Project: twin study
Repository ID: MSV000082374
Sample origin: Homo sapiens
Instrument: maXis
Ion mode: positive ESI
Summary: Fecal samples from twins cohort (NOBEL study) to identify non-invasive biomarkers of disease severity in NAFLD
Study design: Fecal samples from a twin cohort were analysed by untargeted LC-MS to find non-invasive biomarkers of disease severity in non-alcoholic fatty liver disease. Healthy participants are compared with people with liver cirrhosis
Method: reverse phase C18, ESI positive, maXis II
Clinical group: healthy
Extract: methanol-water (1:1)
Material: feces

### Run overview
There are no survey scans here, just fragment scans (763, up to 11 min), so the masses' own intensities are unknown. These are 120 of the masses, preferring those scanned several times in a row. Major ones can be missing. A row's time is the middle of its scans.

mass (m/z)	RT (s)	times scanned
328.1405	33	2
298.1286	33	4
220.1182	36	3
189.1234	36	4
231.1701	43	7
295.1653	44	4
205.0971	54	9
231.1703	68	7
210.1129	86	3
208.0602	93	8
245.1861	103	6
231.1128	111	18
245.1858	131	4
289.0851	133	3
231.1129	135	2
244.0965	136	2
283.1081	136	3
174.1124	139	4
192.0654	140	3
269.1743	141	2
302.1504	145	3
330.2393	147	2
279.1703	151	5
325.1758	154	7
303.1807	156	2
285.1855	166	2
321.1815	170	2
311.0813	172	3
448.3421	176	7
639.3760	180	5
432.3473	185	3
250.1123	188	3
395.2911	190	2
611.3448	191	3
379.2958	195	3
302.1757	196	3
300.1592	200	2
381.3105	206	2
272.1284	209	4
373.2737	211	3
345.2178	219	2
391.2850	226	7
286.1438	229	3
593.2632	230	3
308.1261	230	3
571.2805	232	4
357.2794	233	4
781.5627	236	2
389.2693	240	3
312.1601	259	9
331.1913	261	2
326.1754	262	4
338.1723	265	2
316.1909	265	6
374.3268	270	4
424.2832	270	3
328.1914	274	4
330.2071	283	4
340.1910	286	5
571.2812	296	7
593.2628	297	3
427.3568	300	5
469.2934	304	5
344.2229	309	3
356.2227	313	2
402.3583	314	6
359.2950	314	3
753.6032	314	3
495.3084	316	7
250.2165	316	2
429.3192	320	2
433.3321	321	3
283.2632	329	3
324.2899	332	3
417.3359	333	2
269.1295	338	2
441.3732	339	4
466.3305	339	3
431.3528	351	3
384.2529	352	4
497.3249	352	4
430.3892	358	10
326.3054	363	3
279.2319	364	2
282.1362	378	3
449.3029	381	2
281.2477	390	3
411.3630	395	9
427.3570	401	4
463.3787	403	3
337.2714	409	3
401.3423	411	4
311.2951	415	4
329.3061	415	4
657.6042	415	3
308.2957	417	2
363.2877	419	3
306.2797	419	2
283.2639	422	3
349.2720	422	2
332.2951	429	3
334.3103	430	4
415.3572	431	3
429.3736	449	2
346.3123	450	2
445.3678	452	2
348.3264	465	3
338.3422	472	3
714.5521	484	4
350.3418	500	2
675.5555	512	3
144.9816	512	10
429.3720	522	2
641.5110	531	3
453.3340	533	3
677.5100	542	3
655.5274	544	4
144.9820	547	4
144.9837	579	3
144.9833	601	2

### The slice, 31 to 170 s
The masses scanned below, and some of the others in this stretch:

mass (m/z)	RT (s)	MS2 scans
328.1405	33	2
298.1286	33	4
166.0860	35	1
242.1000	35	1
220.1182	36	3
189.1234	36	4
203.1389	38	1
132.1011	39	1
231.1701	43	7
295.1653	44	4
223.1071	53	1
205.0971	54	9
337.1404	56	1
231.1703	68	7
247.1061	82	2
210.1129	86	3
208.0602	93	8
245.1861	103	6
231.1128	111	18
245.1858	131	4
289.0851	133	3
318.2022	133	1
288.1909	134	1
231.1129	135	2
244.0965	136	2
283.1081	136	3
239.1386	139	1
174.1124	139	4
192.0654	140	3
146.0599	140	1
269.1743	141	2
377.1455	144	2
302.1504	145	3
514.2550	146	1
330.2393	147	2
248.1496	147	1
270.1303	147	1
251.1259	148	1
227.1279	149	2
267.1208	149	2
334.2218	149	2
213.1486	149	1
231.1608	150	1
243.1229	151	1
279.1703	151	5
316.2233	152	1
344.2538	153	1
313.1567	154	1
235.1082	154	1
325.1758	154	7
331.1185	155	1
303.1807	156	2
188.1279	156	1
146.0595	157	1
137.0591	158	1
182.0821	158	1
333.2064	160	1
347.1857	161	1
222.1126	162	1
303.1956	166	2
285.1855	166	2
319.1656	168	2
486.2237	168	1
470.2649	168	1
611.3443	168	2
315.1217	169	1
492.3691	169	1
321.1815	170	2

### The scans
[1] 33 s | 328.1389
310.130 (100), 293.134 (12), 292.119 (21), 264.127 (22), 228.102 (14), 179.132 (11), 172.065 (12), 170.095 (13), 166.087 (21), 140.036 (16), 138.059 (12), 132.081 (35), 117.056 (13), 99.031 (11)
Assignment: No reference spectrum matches. No formula scored well. Fragments with one fitting formula: 132.081 C9H10N+.

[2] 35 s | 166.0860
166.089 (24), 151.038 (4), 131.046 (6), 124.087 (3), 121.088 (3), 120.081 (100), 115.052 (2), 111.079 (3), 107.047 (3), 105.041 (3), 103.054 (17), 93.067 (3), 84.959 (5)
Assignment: [M+H]+, C9H11NO2, NC(Cc1ccccc1)C(=O)O, Phenylalanine [level 2].
Peak formulas, by exact mass: 103.054 C8H7+; 120.081 C8H10N+

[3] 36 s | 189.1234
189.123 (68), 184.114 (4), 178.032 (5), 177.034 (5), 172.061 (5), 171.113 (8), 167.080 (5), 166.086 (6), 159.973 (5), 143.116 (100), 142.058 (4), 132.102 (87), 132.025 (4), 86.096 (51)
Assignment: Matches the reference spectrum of Gly-Leu. Formula C8H16N2O3, ion [M+H]+, structure CC(C)CC(NC(=O)CN)C(=O)O. A positional isomer or stereoisomer could give the same spectrum. Class: Organic acids and derivatives / Carboxylic acids and derivatives.
Peak formulas, by exact mass: 86.096 C5H12N+; 132.102 C6H14NO2+; 171.113 C8H15N2O2+; 189.123 C8H17N2O3+ precursor

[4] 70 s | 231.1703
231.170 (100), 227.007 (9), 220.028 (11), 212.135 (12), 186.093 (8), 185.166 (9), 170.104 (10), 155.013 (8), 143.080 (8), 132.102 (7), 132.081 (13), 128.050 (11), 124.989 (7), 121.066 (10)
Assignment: Ion formula C11H23N2O3+; adduct and structure open. This scan alone may not settle the call.

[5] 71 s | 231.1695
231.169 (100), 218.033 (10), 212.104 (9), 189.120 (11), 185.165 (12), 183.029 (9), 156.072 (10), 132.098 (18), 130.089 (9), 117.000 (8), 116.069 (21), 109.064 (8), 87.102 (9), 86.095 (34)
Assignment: Tentative composition C11H23N2O3+.

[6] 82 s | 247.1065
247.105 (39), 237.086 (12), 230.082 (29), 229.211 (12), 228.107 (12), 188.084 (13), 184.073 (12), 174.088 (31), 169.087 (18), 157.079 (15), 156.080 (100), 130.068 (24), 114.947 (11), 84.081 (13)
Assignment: Ion formula C13H15N2O3+; adduct and structure open. This scan alone may not settle the call.

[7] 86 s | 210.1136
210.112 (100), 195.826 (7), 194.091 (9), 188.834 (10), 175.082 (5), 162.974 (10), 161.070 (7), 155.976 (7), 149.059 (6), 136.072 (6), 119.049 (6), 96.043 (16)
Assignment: Tentative composition C11H16NO3+. This scan alone may not settle the call.

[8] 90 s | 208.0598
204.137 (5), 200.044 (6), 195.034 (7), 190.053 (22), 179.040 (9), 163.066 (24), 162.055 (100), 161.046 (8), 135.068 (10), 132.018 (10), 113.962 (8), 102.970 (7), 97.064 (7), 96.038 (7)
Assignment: Tentative composition C10H10NO4+.
Peak formulas, by exact mass: 135.068 C8H9NO+•; 162.055 C9H8NO2+

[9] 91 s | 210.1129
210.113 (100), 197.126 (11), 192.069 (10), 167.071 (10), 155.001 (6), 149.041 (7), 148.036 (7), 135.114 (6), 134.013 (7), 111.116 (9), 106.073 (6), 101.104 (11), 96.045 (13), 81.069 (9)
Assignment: Tentative composition C11H16NO3+. This scan alone may not settle the call.

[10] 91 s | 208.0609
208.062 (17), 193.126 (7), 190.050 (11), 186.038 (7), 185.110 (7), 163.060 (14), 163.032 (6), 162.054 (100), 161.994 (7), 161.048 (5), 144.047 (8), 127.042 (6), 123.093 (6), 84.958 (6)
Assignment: Tentative composition C10H10NO4+. This scan alone may not settle the call.
Peak formulas, by exact mass: 162.054 C9H8NO2+; 190.050 C10H8NO3+; 208.062 C10H10NO4+ precursor

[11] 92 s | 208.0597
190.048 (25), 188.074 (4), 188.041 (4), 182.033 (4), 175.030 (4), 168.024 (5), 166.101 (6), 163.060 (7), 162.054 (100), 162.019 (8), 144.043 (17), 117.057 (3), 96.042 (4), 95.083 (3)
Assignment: Ion formula C10H10NO4+; adduct and structure open. This scan alone may not settle the call.

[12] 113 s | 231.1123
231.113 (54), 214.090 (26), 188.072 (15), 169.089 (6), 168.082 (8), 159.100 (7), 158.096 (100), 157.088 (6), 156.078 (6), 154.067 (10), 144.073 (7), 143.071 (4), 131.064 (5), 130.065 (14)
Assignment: [M+H]+ of C13H14N2O2; best candidate, uncertain: Tetrahydroharman-3-carboxylic acid, CC1NC(C(=O)O)Cc2c1[nH]c1ccccc21. Likely class: Harmala alkaloids. This scan alone may not settle the call.
Chance of each structure for C13H14N2O2 [M+H]+: Tetrahydroharman-3-carboxylic acid, CC1NC(C(=O)O)Cc2c1[nH]c1ccccc21 68%; CC1c2c([nH]c3ccccc23)CNC1C(=O)O 3%; something else 29%
Peak formulas, by exact mass: 130.065 C9H8N+; 158.096 C11H12N+; 231.113 C13H15N2O2+ precursor

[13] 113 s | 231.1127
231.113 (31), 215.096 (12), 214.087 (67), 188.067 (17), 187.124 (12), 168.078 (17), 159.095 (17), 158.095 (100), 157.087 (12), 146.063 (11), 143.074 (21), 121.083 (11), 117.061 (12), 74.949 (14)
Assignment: Ion formula C13H15N2O2+; adduct and structure open. This scan alone may not settle the call. Much of the strong signal is not assigned to this ion.

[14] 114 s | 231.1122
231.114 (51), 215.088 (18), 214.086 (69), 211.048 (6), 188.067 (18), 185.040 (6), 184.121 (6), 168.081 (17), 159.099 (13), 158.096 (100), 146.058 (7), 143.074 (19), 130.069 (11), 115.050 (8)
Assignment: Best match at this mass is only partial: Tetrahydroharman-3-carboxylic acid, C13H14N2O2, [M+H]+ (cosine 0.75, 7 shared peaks). Candidate ion formulas, none certain: C13H15N2O2+, score 0.97. If right, neutral C13H14N2O2, [M+H]+. If C13H15N2O2+: peaks explained: 214.086 C13H12NO2+, 168.081 C12H10N+, 158.096 C11H12N+, 115.050 C4H7N2O2+. Losses from the precursor: NH3 to 214.086.

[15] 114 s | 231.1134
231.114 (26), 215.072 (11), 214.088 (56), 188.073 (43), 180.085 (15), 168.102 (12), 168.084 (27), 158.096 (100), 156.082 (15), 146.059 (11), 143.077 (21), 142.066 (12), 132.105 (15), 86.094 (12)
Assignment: Ion C13H15N2O2+, likely [M+H]+ of C13H14N2O2; structure open.

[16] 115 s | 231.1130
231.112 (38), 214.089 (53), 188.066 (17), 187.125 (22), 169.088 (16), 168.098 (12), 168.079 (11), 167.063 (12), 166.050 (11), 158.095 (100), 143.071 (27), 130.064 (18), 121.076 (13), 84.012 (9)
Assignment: Ion formula C13H15N2O2+; adduct and structure open. Much of the strong signal is not assigned to this ion.

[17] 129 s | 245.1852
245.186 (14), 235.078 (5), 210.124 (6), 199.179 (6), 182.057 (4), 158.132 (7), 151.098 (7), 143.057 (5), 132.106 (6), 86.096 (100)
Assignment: [M+H]+ of C12H24N2O3; a weak lead is Leucylleucine, CC(C)CC(N)C(=O)NC(CC(C)C)C(=O)O or something close to it. Likely class: Carboxylic acids and derivatives.
Peak formulas, by exact mass: 86.096 C5H12N+; 245.186 C12H25N2O3+ precursor

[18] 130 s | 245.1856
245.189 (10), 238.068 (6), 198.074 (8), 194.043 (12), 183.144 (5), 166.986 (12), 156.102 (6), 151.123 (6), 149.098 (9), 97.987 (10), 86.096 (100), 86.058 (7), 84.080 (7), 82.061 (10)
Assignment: Ion C12H25N2O3+, likely [M+H]+ of C12H24N2O3; structure open. Likely class: Carboxylic acids and derivatives.
Peak formulas, by exact mass: 84.080 C5H10N+; 86.096 C5H12N+; 151.123 C9H15N2+; 156.102 C8H14NO2+

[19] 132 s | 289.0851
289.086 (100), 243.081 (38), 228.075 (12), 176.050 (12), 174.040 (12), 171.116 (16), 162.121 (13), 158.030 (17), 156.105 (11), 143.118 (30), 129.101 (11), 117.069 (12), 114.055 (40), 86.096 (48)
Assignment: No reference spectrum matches. No formula scored well. Fragments with one fitting formula: 143.118 C7H15N2O+, 117.069 C9H9+, 114.055 C5H8NO2+, 86.096 C5H12N+. Possible markers: 86.096 (leucine or isoleucine immonium).

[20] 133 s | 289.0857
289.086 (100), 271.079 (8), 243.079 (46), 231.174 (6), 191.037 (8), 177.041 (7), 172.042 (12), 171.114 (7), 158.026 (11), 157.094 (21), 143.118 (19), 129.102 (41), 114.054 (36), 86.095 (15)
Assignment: Tentative composition C11H17N2O5S+.
Peak formulas, by exact mass: 114.054 C5H8NO2+; 129.102 C6H13N2O+; 143.118 C7H15N2O+; 172.042 C7H10NO2S+; 177.041 C9H7NO3+•; 191.037 C7H11O4S+; 243.079 C10H15N2O3S+; 289.086 C11H17N2O5S+ precursor

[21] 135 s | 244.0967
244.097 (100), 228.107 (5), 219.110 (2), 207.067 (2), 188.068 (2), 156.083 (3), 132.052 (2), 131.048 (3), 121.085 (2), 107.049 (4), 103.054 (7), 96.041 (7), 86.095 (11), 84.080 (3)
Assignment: Tentative composition C14H14NO3+.

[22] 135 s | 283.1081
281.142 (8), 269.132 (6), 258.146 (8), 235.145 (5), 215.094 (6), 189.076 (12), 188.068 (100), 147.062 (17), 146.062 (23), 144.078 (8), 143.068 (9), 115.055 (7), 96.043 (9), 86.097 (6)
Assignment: Tentative composition C16H15N2O3+. Much of the strong signal is not assigned to this ion.

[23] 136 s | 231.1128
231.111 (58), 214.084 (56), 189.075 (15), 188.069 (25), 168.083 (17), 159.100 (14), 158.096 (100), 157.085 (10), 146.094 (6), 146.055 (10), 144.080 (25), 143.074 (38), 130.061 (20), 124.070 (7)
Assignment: Ion formula C13H15N2O2+; adduct and structure open. This scan alone may not settle the call.

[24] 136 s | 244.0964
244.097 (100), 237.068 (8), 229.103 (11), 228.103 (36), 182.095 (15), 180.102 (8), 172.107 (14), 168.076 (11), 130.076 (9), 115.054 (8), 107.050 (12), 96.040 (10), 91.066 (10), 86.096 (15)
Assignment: Tentative composition C14H14NO3+. This scan alone may not settle the call.

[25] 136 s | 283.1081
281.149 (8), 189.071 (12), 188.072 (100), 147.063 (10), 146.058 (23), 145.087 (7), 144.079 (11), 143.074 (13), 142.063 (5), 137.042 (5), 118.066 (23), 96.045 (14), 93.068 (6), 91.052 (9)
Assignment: Ion formula C16H15N2O3+; adduct and structure open. This scan alone may not settle the call.

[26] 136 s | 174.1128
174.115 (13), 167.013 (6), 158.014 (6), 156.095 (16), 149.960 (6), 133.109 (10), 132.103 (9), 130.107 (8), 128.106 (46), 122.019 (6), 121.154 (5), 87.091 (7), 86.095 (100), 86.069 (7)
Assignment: Ion formula C8H16NO3+; adduct and structure open. This scan alone may not settle the call. Much of the strong signal is not assigned to this ion.

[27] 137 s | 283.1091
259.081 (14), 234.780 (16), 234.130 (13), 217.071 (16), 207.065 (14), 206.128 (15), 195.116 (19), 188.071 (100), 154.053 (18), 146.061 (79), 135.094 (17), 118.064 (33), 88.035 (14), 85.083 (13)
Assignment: Tentative composition C16H15N2O3+. This scan alone may not settle the call.

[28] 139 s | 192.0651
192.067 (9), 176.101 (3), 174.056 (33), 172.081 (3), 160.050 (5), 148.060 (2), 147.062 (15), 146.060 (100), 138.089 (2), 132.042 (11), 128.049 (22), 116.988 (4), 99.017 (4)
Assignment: [M+H]+ of C10H9NO3; best candidate, uncertain: (2-oxo-2,3-dihydro-1H-indol-3-yl)acetic acid, O=C(O)CC1C(O)=Nc2ccccc21. This scan alone may not settle the call.
Chance of each structure for C10H9NO3 [M+H]+: (2-oxo-2,3-dihydro-1H-indol-3-yl)acetic acid, O=C(O)CC1C(O)=Nc2ccccc21 57%; 5-hydroxyindole-3-acetic acid, O=C(O)Cc1c[nH]c2ccc(O)cc12 4%; something else 39%
Peak formulas, by exact mass: 128.049 C9H6N+; 146.060 C9H8NO+; 192.067 C10H10NO3+ precursor

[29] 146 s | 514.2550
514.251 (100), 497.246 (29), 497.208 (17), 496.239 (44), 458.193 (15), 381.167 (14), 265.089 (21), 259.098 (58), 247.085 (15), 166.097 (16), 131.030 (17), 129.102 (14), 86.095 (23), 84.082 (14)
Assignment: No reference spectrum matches. No formula scored well. Losses from the precursor: C4H8 to 458.193. Fragments with one fitting formula: 166.097 C8H12N3O+.

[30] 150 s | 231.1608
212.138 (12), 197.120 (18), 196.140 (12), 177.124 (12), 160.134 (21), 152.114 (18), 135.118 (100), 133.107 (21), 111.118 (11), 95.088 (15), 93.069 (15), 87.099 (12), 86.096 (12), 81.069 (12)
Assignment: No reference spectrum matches. No formula scored well. Fragments with one fitting formula: 86.096 C5H12N+, 81.069 C6H9+.

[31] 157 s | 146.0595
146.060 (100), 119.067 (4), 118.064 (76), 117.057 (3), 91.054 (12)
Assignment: Ion formula C9H8NO+; adduct and structure open.
Peak formulas, by exact mass: 91.054 C7H7+; 118.064 C8H8N+; 146.060 C9H8NO+ precursor

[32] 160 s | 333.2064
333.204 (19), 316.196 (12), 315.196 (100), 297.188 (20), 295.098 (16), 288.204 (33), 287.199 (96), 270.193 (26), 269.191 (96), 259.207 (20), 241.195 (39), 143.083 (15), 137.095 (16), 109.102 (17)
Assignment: Ion C20H29O4+, likely [M+H]+ of C20H28O4; structure open.

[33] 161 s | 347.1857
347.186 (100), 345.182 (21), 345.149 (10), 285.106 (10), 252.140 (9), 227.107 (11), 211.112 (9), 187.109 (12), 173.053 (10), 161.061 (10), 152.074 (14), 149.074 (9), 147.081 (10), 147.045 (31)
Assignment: Tentative composition C20H27O5+.

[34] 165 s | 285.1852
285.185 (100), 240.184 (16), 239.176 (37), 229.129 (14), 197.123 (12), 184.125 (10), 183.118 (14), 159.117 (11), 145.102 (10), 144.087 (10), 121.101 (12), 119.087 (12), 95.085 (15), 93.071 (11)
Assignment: Ion formula C19H25O2+; adduct and structure open.

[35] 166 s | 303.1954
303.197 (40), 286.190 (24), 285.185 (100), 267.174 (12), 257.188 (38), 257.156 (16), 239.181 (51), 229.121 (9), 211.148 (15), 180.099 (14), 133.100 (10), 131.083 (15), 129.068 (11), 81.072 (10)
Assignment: Ion formula C19H27O3+; adduct and structure open.
Peak formulas, by exact mass: 133.100 C10H13+; 211.148 C16H19+; 229.121 C15H17O2+; 257.188 C18H25O+; 267.174 C19H23O+; 285.185 C19H25O2+; 303.197 C19H27O3+ precursor

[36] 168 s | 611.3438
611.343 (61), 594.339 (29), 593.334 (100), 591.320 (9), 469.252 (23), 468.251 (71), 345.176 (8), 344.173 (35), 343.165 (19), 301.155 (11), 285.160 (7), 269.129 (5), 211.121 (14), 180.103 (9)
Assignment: Ion C33H47N4O7+, likely [M+H]+ of C33H46N4O7; structure open. Likely class: Tetrapyrroles and derivatives.
Peak formulas, by exact mass: 269.129 C16H17N2O2+; 285.160 C17H21N2O2+; 301.155 C17H21N2O3+; 343.165 C19H23N2O4+; 344.173 C19H24N2O4+•; 468.251 C31H34NO3+; 593.334 C33H45N4O6+

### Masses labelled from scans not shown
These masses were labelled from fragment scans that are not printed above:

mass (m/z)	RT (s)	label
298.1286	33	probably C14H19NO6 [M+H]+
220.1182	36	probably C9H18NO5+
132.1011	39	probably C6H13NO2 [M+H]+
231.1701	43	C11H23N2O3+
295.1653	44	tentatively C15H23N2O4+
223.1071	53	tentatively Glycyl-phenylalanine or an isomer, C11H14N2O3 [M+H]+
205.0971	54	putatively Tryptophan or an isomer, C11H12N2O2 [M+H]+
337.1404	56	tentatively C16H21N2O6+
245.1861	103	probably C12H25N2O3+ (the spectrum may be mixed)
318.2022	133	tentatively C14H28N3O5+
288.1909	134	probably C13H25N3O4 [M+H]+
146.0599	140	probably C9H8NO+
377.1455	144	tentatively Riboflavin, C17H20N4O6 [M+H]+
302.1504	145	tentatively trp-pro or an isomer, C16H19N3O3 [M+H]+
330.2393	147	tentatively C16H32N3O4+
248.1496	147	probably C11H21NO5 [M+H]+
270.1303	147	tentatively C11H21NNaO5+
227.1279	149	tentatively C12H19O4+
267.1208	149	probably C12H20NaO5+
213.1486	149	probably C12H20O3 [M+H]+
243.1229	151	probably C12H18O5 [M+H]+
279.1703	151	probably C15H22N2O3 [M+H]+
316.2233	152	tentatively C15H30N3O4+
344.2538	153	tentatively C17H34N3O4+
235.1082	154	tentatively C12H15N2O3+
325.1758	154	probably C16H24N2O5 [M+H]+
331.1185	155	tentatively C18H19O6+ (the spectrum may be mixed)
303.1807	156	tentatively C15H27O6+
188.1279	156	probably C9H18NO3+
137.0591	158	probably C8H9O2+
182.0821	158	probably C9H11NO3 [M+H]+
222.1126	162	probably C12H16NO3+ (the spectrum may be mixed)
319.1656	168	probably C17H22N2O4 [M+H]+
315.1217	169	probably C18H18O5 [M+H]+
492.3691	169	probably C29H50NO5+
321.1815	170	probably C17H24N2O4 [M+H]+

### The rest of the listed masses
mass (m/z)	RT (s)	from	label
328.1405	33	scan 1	unassigned
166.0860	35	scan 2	putatively Phenylalanine, C9H11NO2 [M+H]+
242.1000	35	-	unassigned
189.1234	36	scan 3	putatively Gly-Leu or an isomer, C8H16N2O3 [M+H]+
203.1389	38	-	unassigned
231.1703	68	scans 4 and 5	probably C11H23N2O3+
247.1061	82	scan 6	probably C13H15N2O3+
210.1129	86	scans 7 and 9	tentatively C11H16NO3+
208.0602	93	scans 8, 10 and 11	tentatively C10H10NO4+
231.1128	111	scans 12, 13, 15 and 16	tentatively Tetrahydroharman-3-carboxylic acid, C13H14N2O2 [M+H]+
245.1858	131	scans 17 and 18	tentatively Leucylleucine or an isomer, C12H24N2O3 [M+H]+
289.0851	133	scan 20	tentatively C11H17N2O5S+
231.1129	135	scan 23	probably C13H15N2O2+
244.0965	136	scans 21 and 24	tentatively C14H14NO3+
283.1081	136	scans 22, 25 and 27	tentatively C16H15N2O3+ (the spectrum may be mixed)
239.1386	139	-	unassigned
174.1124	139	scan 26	probably C8H16NO3+ (the spectrum may be mixed)
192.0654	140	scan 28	tentatively (2-oxo-2,3-dihydro-1H-indol-3-yl)acetic acid, C10H9NO3 [M+H]+
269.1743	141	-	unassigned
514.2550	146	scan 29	unassigned
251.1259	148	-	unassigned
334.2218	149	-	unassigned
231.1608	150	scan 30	unassigned
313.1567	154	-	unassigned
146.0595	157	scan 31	C9H8NO+
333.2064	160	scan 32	probably C20H28O4 [M+H]+
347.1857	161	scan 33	tentatively C20H27O5+
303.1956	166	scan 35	C19H27O3+
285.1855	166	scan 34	probably C19H25O2+
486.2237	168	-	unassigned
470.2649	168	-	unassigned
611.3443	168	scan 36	probably C33H46N4O7 [M+H]+